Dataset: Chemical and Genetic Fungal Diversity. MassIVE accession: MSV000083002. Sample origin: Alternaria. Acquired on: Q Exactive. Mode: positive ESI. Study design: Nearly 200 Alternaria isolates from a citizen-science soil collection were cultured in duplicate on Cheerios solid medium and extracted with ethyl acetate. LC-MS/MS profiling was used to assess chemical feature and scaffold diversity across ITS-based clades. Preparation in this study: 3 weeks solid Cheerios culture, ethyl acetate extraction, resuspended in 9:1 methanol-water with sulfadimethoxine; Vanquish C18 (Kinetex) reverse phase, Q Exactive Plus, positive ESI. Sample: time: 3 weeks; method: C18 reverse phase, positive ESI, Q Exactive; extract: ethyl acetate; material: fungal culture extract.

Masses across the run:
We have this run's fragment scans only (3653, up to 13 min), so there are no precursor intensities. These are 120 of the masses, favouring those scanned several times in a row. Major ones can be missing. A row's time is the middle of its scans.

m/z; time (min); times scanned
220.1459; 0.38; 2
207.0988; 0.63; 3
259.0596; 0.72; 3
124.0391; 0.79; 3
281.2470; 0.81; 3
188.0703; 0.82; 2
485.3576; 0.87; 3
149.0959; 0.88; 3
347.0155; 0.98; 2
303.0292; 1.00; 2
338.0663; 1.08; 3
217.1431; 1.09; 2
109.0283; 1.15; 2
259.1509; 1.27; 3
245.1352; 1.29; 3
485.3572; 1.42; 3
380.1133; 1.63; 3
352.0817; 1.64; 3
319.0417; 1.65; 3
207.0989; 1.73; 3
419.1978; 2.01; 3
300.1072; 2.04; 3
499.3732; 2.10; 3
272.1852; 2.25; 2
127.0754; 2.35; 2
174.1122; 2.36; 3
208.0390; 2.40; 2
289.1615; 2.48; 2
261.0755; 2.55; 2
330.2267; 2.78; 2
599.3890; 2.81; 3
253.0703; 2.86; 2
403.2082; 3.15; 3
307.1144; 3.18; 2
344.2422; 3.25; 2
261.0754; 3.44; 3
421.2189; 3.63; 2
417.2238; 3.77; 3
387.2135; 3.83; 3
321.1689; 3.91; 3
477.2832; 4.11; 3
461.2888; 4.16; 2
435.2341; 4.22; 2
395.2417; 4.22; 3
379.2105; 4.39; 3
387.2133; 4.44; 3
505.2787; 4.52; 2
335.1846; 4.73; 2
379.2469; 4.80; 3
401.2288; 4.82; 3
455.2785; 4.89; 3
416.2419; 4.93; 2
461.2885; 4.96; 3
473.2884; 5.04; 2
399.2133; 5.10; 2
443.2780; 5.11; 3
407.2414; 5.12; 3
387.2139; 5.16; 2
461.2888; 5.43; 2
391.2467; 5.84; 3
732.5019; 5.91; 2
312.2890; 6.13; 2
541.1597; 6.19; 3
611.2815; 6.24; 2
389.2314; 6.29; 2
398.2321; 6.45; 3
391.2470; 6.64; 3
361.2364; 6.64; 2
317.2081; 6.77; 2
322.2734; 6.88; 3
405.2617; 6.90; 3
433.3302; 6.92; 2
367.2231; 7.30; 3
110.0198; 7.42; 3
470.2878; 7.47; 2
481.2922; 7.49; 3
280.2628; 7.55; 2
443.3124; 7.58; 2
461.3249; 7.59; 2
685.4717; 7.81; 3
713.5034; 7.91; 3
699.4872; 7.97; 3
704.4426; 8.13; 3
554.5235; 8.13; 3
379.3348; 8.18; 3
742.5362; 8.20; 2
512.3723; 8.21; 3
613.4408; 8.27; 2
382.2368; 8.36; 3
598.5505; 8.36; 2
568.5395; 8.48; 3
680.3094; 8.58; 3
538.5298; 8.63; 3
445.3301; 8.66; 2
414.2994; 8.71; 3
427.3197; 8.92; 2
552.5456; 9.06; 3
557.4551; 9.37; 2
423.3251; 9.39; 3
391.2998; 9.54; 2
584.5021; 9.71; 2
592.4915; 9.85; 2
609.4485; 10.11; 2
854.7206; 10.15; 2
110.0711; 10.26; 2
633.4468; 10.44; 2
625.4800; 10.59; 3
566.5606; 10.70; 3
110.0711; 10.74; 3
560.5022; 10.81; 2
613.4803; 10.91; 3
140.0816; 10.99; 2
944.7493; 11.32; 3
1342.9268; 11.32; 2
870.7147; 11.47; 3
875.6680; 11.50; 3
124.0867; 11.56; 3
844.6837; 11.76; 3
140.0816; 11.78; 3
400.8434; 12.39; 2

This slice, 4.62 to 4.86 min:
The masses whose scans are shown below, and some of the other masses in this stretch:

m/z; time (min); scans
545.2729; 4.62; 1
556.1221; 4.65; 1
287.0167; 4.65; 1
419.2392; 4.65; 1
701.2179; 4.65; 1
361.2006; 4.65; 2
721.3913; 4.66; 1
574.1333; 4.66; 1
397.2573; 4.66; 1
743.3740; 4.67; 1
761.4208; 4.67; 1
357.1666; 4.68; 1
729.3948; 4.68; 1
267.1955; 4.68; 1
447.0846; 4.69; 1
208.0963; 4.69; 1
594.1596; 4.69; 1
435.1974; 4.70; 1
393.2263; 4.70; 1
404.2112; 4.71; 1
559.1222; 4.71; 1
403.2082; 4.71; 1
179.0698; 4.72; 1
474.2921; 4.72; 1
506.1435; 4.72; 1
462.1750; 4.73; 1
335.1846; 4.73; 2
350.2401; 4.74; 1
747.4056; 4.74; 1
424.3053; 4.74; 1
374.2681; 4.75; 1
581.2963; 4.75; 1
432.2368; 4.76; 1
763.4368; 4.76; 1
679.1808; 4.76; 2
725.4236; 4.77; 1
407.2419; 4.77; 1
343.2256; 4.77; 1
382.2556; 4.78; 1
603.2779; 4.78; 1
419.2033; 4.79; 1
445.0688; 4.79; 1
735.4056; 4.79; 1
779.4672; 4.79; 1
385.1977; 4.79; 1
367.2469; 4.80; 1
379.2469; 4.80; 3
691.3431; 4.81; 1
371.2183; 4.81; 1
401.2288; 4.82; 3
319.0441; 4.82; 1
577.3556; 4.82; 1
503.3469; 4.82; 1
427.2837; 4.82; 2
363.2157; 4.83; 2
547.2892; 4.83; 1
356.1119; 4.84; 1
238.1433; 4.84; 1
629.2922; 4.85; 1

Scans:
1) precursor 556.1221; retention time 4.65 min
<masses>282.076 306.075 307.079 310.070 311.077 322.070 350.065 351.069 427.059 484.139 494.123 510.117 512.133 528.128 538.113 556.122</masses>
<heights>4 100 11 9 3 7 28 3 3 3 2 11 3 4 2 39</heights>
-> Ion formula C30H22NO10+; adduct and structure open. This ion alone may not settle the call.
Assigned peaks: 282.076: C16H12NO4+; 306.075: C18H12NO4+; 310.070: C17H12NO5+; 322.070: C18H12NO5+; 350.065: C19H12NO6+; 510.117: C29H20NO8+ (CH2O2 lost); 556.122: precursor

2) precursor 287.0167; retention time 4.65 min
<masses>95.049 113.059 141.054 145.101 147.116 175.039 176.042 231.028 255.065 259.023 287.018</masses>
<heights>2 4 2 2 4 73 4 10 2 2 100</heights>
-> Ion formula probably C14H7O7+.

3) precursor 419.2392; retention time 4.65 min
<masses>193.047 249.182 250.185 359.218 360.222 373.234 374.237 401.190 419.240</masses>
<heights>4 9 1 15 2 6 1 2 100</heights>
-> Ion C22H36NaO6+, likely [M+Na]+ of C22H36O6; structure open.
Assigned peaks: 193.047: C8H10NaO4+; 249.182: C14H26NaO2+; 359.218: C20H32NaO4+ (C2H4O2 lost); 373.234: C21H34NaO4+ (CH2O2 lost); 419.240: precursor

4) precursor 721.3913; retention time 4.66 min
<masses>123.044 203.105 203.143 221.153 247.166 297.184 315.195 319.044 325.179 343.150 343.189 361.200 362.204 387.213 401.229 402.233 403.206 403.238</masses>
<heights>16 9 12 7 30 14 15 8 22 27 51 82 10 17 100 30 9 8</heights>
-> Ion formula C42H57O10+; adduct and structure open. A better scan would help confirm this.
Assigned peaks: 123.044: C7H7O2+; 203.143: C14H19O+; 221.153: C14H21O2+; 297.184: C20H25O2+; 315.195: C20H27O3+; 319.044: C15H11O8+; 325.179: C21H25O3+; 343.189: C21H27O4+; 361.200: C21H29O5+

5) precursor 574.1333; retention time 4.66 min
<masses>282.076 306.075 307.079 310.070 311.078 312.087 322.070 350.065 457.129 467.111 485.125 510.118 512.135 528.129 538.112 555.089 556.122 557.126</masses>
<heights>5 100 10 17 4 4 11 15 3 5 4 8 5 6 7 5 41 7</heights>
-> Ion formula C30H24NO11+; adduct and structure open.
Assigned peaks: 282.076: C16H12NO4+; 306.075: C18H12NO4+; 310.070: C17H12NO5+; 312.087: C17H14NO5+; 322.070: C18H12NO5+; 350.065: C19H12NO6+; 467.111: C28H19O7+; 510.118: C29H20NO8+ (CH2O2 + H2O lost); 512.135: C29H22NO8+ (CH2O3 lost); 528.129: C29H22NO9+ (CH2O2 lost); 538.112: C30H20NO9+ (2 H2O lost); 556.122: C30H22NO10+ (H2O lost)

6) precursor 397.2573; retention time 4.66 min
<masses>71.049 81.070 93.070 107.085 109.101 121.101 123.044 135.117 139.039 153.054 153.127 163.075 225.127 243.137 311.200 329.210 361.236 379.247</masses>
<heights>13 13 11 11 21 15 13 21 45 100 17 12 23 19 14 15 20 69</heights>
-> Comes out with scan 3, and the two masses fit one molecule, C22H36O6, as [M+Na]+ there and [M+H]+ here. That would make the ion C22H37O6+.
Assigned peaks: 71.049: C4H7O+; 81.070: C6H9+; 93.070: C7H9+; 107.085: C8H11+; 109.101: C8H13+; 123.044: C7H7O2+; 135.117: C10H15+; 139.039: C7H7O3+; 153.054: C8H9O3+; 153.127: C10H17O+; 163.075: C10H11O2+; 311.200: C21H27O2+; 329.210: C21H29O3+; 361.236: C22H33O4+ (2 H2O lost); 379.247: C22H35O5+ (H2O lost)

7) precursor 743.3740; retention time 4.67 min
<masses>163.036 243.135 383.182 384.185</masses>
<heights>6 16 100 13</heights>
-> Ion formula probably C42H56NaO10+. Class: Naphthopyrans.
Assigned peaks: 163.036: C7H8NaO3+; 243.135: C14H20NaO2+; 383.182: C21H28NaO5+

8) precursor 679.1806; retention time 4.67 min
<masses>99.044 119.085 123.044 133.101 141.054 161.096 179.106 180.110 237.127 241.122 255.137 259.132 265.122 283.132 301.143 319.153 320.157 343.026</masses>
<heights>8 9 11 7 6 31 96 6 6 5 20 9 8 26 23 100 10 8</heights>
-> Fragments with one fitting formula: 141.054 C7H9O3+, 133.101 C10H13+, 123.044 C7H7O2+, 119.085 C9H11+, 99.044 C5H7O2+. Formula candidates: C26H35N2O19+ 0.31.

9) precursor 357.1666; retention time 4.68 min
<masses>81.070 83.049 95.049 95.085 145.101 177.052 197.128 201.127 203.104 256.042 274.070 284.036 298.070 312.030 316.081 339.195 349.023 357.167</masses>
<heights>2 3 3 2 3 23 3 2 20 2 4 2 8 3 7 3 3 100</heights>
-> Ion C19H26NaO5+, likely [M+Na]+ of C19H26O5; structure open.
Assigned peaks: 81.070: C6H9+; 83.049: C5H7O+; 95.049: C6H7O+; 95.085: C7H11+; 145.101: C11H13+; 177.052: C8H10NaO3+; 201.127: C14H17O+; 203.104: C11H16NaO2+; 357.167: precursor

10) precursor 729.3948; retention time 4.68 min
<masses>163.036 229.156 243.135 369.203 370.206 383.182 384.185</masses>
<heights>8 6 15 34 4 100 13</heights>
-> Ion formula probably C42H58NaO9+. This ion alone may not settle the call.
Assigned peaks: 163.036: C7H8NaO3+; 229.156: C14H22NaO+; 243.135: C14H20NaO2+; 369.203: C21H30NaO4+; 383.182: C21H28NaO5+

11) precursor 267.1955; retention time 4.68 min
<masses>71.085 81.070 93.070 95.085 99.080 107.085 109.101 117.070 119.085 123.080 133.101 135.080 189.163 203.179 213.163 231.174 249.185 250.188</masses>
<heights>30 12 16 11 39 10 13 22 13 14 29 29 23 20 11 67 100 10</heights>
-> Ion C16H27O3+, likely [M+H]+ of C16H26O3; structure open.
Assigned peaks: 71.085: C5H11+; 81.070: C6H9+; 93.070: C7H9+; 95.085: C7H11+; 99.080: C6H11O+; 107.085: C8H11+; 109.101: C8H13+; 117.070: C9H9+; 119.085: C9H11+; 123.080: C8H11O+; 133.101: C10H13+; 135.080: C9H11O+; 189.163: C14H21+ (C2H6O3 lost); 203.179: C15H23+ (CH2O2 + H2O lost); 213.163: C16H21+ (3 H2O lost); 231.174: C16H23O+ (2 H2O lost); 249.185: C16H25O2+ (H2O lost)

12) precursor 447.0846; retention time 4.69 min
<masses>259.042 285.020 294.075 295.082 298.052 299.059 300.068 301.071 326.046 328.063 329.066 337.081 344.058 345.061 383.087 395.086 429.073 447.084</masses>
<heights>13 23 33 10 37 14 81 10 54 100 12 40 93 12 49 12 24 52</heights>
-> Ion C20H19N2O8S+, likely [M+H]+ of C20H18N2O8S; structure open.
Assigned peaks: 259.042: C14H11O3S+; 285.020: C15H9O4S+; 294.075: C17H12NO4+; 298.052: C16H12NO3S+; 300.068: C16H14NO3S+; 328.063: C17H14NO4S+; 337.081: C18H13N2O5+; 344.058: C17H14NO5S+; 383.087: C19H15N2O7+ (CH4OS lost); 395.086: C20H15N2O7+; 429.073: C20H17N2O7S+ (H2O lost); 447.084: precursor

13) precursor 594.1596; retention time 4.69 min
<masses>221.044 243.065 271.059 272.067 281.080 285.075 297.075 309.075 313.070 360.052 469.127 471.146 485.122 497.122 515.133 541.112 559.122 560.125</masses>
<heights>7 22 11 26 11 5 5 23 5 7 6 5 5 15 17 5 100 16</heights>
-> Ion C30H28NO12+, likely [M+NH4]+ of C30H24O12; structure open.
Candidates for C30H24O12 [M+NH4]+, with the chance of each: COc1cc(O)c2c(c1)C1=C(c3c(O)c(O)cc(C)c3-c3cc(OC)cc(O)c3C(=O)O)C(=O)C(O)=CC1(C)OC2=O: 0.20; COc1cc(O)c2c(c1)C1=CC(=O)C3(O)Oc4c(O)cc(C)c(-c5cc(OC)cc(O)c5C(=O)O)c4C3C1(C)OC2=O (in silico): 0.03; other: 0.77
Assigned peaks: 221.044: C11H9O5+; 243.065: C14H11O4+; 271.059: C15H11O5+; 272.067: C15H12O5+•; 281.080: C17H13O4+; 285.075: C16H13O5+; 297.075: C17H13O5+; 309.075: C18H13O5+; 313.070: C17H13O6+; 469.127: C28H21O7+; 485.122: C28H21O8+; 497.122: C29H21O8+; 515.133: C29H23O9+ (CH5NO3 lost); 541.112: C30H21O10+ (2 H2O + NH3 lost); 559.122: C30H23O11+ (H2O + NH3 lost)

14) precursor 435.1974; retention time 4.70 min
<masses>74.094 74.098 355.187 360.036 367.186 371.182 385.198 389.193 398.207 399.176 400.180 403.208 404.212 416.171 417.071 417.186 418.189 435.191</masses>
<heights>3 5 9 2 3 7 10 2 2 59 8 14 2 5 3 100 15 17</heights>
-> Ion C21H32NaO8+, likely [M+Na]+ of C21H32O8; structure open.
Assigned peaks: 355.187: C20H28NaO4+ (CH4O4 lost); 371.182: C20H28NaO5+ (CH2O2 + H2O lost); 417.186: C21H30NaO7+ (H2O lost)

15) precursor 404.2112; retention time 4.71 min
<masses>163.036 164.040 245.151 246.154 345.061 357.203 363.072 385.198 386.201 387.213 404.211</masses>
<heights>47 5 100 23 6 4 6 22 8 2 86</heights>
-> Ion C21H32NaO6+, likely [M+Na]+ of C21H32O6; structure open. The selected precursor is its M+1 isotope peak.

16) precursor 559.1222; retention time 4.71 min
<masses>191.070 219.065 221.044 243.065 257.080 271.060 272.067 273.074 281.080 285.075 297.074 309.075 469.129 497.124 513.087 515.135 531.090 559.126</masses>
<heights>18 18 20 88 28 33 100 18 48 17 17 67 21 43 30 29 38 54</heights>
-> Elutes with scan 13, and the two masses fit one molecule, C30H24O12, as [M+NH4]+ there and [M+H-H2O]+ here. That would make the ion C30H23O11+.
Assigned peaks: 191.070: C11H11O3+; 219.065: C12H11O4+; 221.044: C11H9O5+; 243.065: C14H11O4+; 257.080: C15H13O4+; 271.060: C15H11O5+; 272.067: C15H12O5+•; 281.080: C17H13O4+; 285.075: C16H13O5+; 297.074: C17H13O5+; 309.075: C18H13O5+; 469.129: C28H21O7+ (C2H2O4 lost); 531.090: C28H19O11+ (C2H4 lost); 559.126: precursor

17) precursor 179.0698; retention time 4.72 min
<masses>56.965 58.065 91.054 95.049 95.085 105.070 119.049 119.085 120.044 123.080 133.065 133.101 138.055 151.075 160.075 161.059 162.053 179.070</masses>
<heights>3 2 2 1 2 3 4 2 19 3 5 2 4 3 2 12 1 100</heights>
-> Ion C10H11O3+, likely [M+H]+ of C10H10O3; structure open.
Assigned peaks: 91.054: C7H7+ (C3H4O3 lost); 95.049: C6H7O+ (C4H4O2 lost); 95.085: C7H11+ (C3O3 lost); 105.070: C8H9+ (C2H2O3 lost); 119.049: C8H7O+ (C2H4O2 lost); 123.080: C8H11O+ (C2O2 lost); 133.065: C9H9O+ (CH2O2 lost); 151.075: C9H11O2+ (CO lost); 161.059: C10H9O2+ (H2O lost); 179.070: precursor

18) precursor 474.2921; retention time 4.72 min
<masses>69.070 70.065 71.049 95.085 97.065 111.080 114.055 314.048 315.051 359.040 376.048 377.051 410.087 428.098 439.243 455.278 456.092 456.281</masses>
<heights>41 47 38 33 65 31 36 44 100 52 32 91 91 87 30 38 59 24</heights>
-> Mass differences fit H2O to 456.281. Fragments with one fitting formula: 114.055 C5H8NO2+, 111.080 C7H11O+, 97.065 C6H9O+, 95.085 C7H11+, 71.049 C4H7O+, 70.065 C4H8N+, 69.070 C5H9+. Possible markers: 70.065 (proline immonium).

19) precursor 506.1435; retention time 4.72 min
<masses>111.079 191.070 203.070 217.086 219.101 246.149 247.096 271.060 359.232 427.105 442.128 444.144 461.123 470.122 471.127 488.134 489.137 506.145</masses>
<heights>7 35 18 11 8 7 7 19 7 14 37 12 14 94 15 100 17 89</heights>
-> Ion formula probably C27H24NO9+.
Assigned peaks: 191.070: C11H11O3+; 203.070: C12H11O3+; 217.086: C13H13O3+; 219.101: C13H15O3+; 247.096: C14H15O4+; 271.060: C15H11O5+; 427.105: C25H17NO6+•; 442.128: C26H20NO6+ (CH2O2 + H2O lost); 444.144: C26H22NO6+ (CH2O3 lost); 461.123: C26H21O8+ (CH3NO lost); 470.122: C27H20NO7+ (2 H2O lost); 488.134: C27H22NO8+ (H2O lost); 506.145: precursor

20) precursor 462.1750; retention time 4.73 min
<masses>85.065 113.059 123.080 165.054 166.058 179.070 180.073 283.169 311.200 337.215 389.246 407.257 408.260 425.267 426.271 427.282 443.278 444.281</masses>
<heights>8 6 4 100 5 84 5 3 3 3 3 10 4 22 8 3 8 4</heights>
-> Ion formula C23H28NO9+; adduct and structure open. Class: Depsides and depsidones.
Assigned peaks: 85.065: C5H9O+; 113.059: C6H9O2+; 165.054: C9H9O3+; 179.070: C10H11O3+

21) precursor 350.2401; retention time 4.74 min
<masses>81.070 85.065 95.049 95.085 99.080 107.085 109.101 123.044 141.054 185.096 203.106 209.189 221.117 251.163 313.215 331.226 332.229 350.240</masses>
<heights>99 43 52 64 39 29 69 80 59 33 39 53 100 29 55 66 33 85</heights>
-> Ion formula C21H33O4+; adduct and structure open. The selected precursor is its M+1 isotope peak.

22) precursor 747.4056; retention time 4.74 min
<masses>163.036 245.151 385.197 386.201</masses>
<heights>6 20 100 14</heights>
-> Ion formula C42H60NaO10+; adduct and structure open. Class: Naphthopyrans.
Assigned peaks: 163.036: C7H8NaO3+; 245.151: C14H22NaO2+; 385.197: C21H30NaO5+

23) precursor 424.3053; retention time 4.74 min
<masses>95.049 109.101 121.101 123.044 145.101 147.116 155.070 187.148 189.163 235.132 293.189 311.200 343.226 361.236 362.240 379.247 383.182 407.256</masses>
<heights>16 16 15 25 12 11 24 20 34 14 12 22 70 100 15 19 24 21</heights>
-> Ion C24H42NO5+, likely [M+NH4]+ of C24H38O5; structure open. Class: Prenol lipids.
Assigned peaks: 95.049: C6H7O+; 109.101: C8H13+; 123.044: C7H7O2+; 145.101: C11H13+; 147.116: C11H15+; 155.070: C8H11O3+; 187.148: C14H19+; 189.163: C14H21+; 235.132: C14H19O3+; 293.189: C21H25O+; 311.200: C21H27O2+; 343.226: C22H31O3+; 361.236: C22H33O4+; 379.247: C22H35O5+ (C2H7N lost)

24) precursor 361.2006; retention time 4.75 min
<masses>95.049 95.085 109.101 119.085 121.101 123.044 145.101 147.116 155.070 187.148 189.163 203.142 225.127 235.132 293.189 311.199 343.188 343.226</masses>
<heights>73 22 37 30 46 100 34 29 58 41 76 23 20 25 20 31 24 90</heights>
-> Ion formula C21H29O5+; adduct and structure open.
Assigned peaks: 95.049: C6H7O+; 95.085: C7H11+; 109.101: C8H13+; 119.085: C9H11+; 123.044: C7H7O2+; 145.101: C11H13+; 147.116: C11H15+; 155.070: C8H11O3+; 187.148: C14H19+; 189.163: C14H21+; 203.142: C14H19O+; 225.127: C16H17O+; 235.132: C14H19O3+

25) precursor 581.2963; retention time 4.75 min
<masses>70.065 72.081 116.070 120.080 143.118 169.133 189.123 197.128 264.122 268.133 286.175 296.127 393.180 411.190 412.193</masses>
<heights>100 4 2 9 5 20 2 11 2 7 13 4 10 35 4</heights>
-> Ion C31H41N4O7+, likely [M+H]+ of C31H40N4O7; structure open. A better scan would help confirm this.
Assigned peaks: 70.065: C4H8N+; 120.080: C8H10N+; 143.118: C7H15N2O+; 169.133: C9H17N2O+; 197.128: C10H17N2O2+; 268.133: C17H18NO2+; 286.175: C13H24N3O4+; 296.127: C18H18NO3+; 393.180: C23H25N2O4+; 411.190: C23H27N2O5+

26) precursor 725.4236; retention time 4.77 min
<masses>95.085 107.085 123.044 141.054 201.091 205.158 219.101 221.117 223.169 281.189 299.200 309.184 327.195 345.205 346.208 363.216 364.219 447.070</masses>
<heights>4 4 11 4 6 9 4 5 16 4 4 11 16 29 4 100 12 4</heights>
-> Ion formula C42H61O10+; adduct and structure open.
Assigned peaks: 95.085: C7H11+; 107.085: C8H11+; 123.044: C7H7O2+; 141.054: C7H9O3+; 201.091: C13H13O2+; 205.158: C14H21O+; 221.117: C13H17O3+; 223.169: C14H23O2+; 281.189: C20H25O+; 299.200: C20H27O2+; 309.184: C21H25O2+; 327.195: C21H27O3+; 345.205: C21H29O4+; 363.216: C21H31O5+

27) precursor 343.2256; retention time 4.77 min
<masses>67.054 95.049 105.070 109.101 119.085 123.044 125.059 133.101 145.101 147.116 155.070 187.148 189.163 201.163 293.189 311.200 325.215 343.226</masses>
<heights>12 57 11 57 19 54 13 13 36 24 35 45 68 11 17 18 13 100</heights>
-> Ion formula C22H31O3+; adduct and structure open. Possibly formed in the source.
Assigned peaks: 67.054: C5H7+; 95.049: C6H7O+; 105.070: C8H9+; 109.101: C8H13+; 119.085: C9H11+; 123.044: C7H7O2+; 125.059: C7H9O2+; 133.101: C10H13+; 145.101: C11H13+; 147.116: C11H15+; 155.070: C8H11O3+; 187.148: C14H19+; 189.163: C14H21+; 201.163: C15H21+; 293.189: C21H25O+; 311.200: C21H27O2+ (CH4O lost); 325.215: C22H29O2+ (H2O lost); 343.226: precursor

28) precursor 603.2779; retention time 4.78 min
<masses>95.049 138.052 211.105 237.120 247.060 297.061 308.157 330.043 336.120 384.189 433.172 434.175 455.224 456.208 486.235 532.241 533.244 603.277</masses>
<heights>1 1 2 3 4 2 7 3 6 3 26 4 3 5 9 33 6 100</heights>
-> Elutes with scan 25, and the two masses fit one molecule, C31H40N4O7, as [M+H]+ there and [M+Na]+ here. Going by this scan only: Ion formula probably C28H44KN4O8+. This ion alone may not settle the call.
Assigned peaks: 95.049: C6H7O+; 247.060: C13H11O5+; 336.120: C15H23KNO5+; 384.189: C16H31KN3O5+; 456.208: C19H35KN3O7+; 486.235: C24H37KN3O5+; 532.241: C25H39KN3O7+ (C3H5NO lost); 603.277: precursor

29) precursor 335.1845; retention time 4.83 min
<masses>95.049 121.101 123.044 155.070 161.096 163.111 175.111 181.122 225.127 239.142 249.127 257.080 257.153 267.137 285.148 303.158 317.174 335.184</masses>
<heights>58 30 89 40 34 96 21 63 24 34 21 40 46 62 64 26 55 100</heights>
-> Appears at about the same time as scan 9, and the two masses fit one molecule, C19H26O5, as [M+Na]+ there and [M+H]+ here. The ion is then C19H27O5+.
Assigned peaks: 95.049: C6H7O+; 123.044: C7H7O2+; 155.070: C8H11O3+; 161.096: C11H13O+; 163.111: C11H15O+; 175.111: C12H15O+; 181.122: C11H17O2+; 225.127: C16H17O+; 239.142: C17H19O+; 249.127: C18H17O+; 257.153: C17H21O2+ (C2H6O3 lost); 267.137: C18H19O2+; 285.148: C18H21O3+; 303.158: C18H23O4+ (CH4O lost); 317.174: C19H25O4+ (H2O lost); 335.184: precursor

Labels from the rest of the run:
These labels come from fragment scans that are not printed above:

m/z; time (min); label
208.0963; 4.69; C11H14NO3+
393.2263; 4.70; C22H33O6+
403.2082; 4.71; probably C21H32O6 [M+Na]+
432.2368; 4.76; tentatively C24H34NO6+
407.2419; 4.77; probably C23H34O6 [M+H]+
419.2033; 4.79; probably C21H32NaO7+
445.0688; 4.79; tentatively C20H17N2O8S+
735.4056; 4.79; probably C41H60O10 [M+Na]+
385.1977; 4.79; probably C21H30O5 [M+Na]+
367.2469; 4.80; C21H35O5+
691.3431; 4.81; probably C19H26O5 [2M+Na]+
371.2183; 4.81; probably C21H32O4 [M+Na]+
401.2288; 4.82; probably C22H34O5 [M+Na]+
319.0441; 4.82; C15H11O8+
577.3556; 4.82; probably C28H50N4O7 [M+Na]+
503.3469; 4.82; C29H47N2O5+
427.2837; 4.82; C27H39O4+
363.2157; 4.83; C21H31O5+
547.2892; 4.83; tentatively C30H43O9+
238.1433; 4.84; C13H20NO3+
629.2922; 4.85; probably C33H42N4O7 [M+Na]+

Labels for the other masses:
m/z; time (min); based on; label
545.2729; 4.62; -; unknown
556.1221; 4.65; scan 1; probably C30H22NO10+
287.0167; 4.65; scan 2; tentatively C14H7O7+
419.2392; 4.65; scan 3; probably C22H36O6 [M+Na]+
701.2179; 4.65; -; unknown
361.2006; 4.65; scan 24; C21H29O5+
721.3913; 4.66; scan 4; probably C42H57O10+
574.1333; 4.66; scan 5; C30H24NO11+
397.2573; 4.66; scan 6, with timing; probably [M+H]+ of the molecule that gives 419.2392 (C22H36O6)
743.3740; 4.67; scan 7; tentatively C42H56NaO10+
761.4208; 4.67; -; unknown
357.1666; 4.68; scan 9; probably C19H26O5 [M+Na]+
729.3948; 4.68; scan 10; tentatively C42H58NaO9+
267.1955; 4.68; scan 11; probably C16H26O3 [M+H]+
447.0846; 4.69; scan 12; probably C20H18N2O8S [M+H]+
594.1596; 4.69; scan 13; probably C30H24O12 [M+NH4]+
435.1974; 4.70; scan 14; probably C21H32O8 [M+Na]+
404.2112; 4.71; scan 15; perhaps an isotope peak of C21H32NaO6+
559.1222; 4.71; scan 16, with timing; probably [M+H-H2O]+ of the molecule that gives 594.1596 (C30H24O12)
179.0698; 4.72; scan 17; probably C10H10O3 [M+H]+
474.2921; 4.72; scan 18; unknown
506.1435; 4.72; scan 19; tentatively C27H24NO9+
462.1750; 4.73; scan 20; C23H28NO9+
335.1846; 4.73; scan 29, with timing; probably [M+H]+ of the molecule that gives 357.1666 (C19H26O5)
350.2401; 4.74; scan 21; perhaps an isotope peak of C21H33O4+
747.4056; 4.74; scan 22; C42H60NaO10+
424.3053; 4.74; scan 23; probably C24H38O5 [M+NH4]+
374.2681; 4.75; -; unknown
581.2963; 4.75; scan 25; probably C31H40N4O7 [M+H]+
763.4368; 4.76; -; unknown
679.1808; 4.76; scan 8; unknown
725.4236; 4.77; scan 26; C42H61O10+
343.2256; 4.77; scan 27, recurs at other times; C22H31O3+ (perhaps background, or a peak's tail)
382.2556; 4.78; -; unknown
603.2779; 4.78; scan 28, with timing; tentatively C28H44KN4O8+, though it may just be [M+Na]+ of the molecule that gives 581.2963 (C31H40N4O7)
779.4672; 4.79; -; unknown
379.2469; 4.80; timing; probably [M+H]+ of the molecule that gives 401.2288 (C22H34O5)
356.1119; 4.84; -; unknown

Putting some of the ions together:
- At 4.65 min, 2 masses probably come from one molecule, C22H36O6: 419.2392 [M+Na]+ and 397.2573 [M+H]+.
- At 4.68 min, 2 masses probably come from one molecule, C19H26O5: 357.1666 [M+Na]+ and 335.1846 [M+H]+.
- At 4.69 min, 2 masses probably come from one molecule, C30H24O12: 594.1596 [M+NH4]+ and 559.1222 [M+H-H2O]+.
- At 4.82 min, 2 masses probably come from one molecule, C22H34O5: 401.2288 [M+Na]+ and 379.2469 [M+H]+.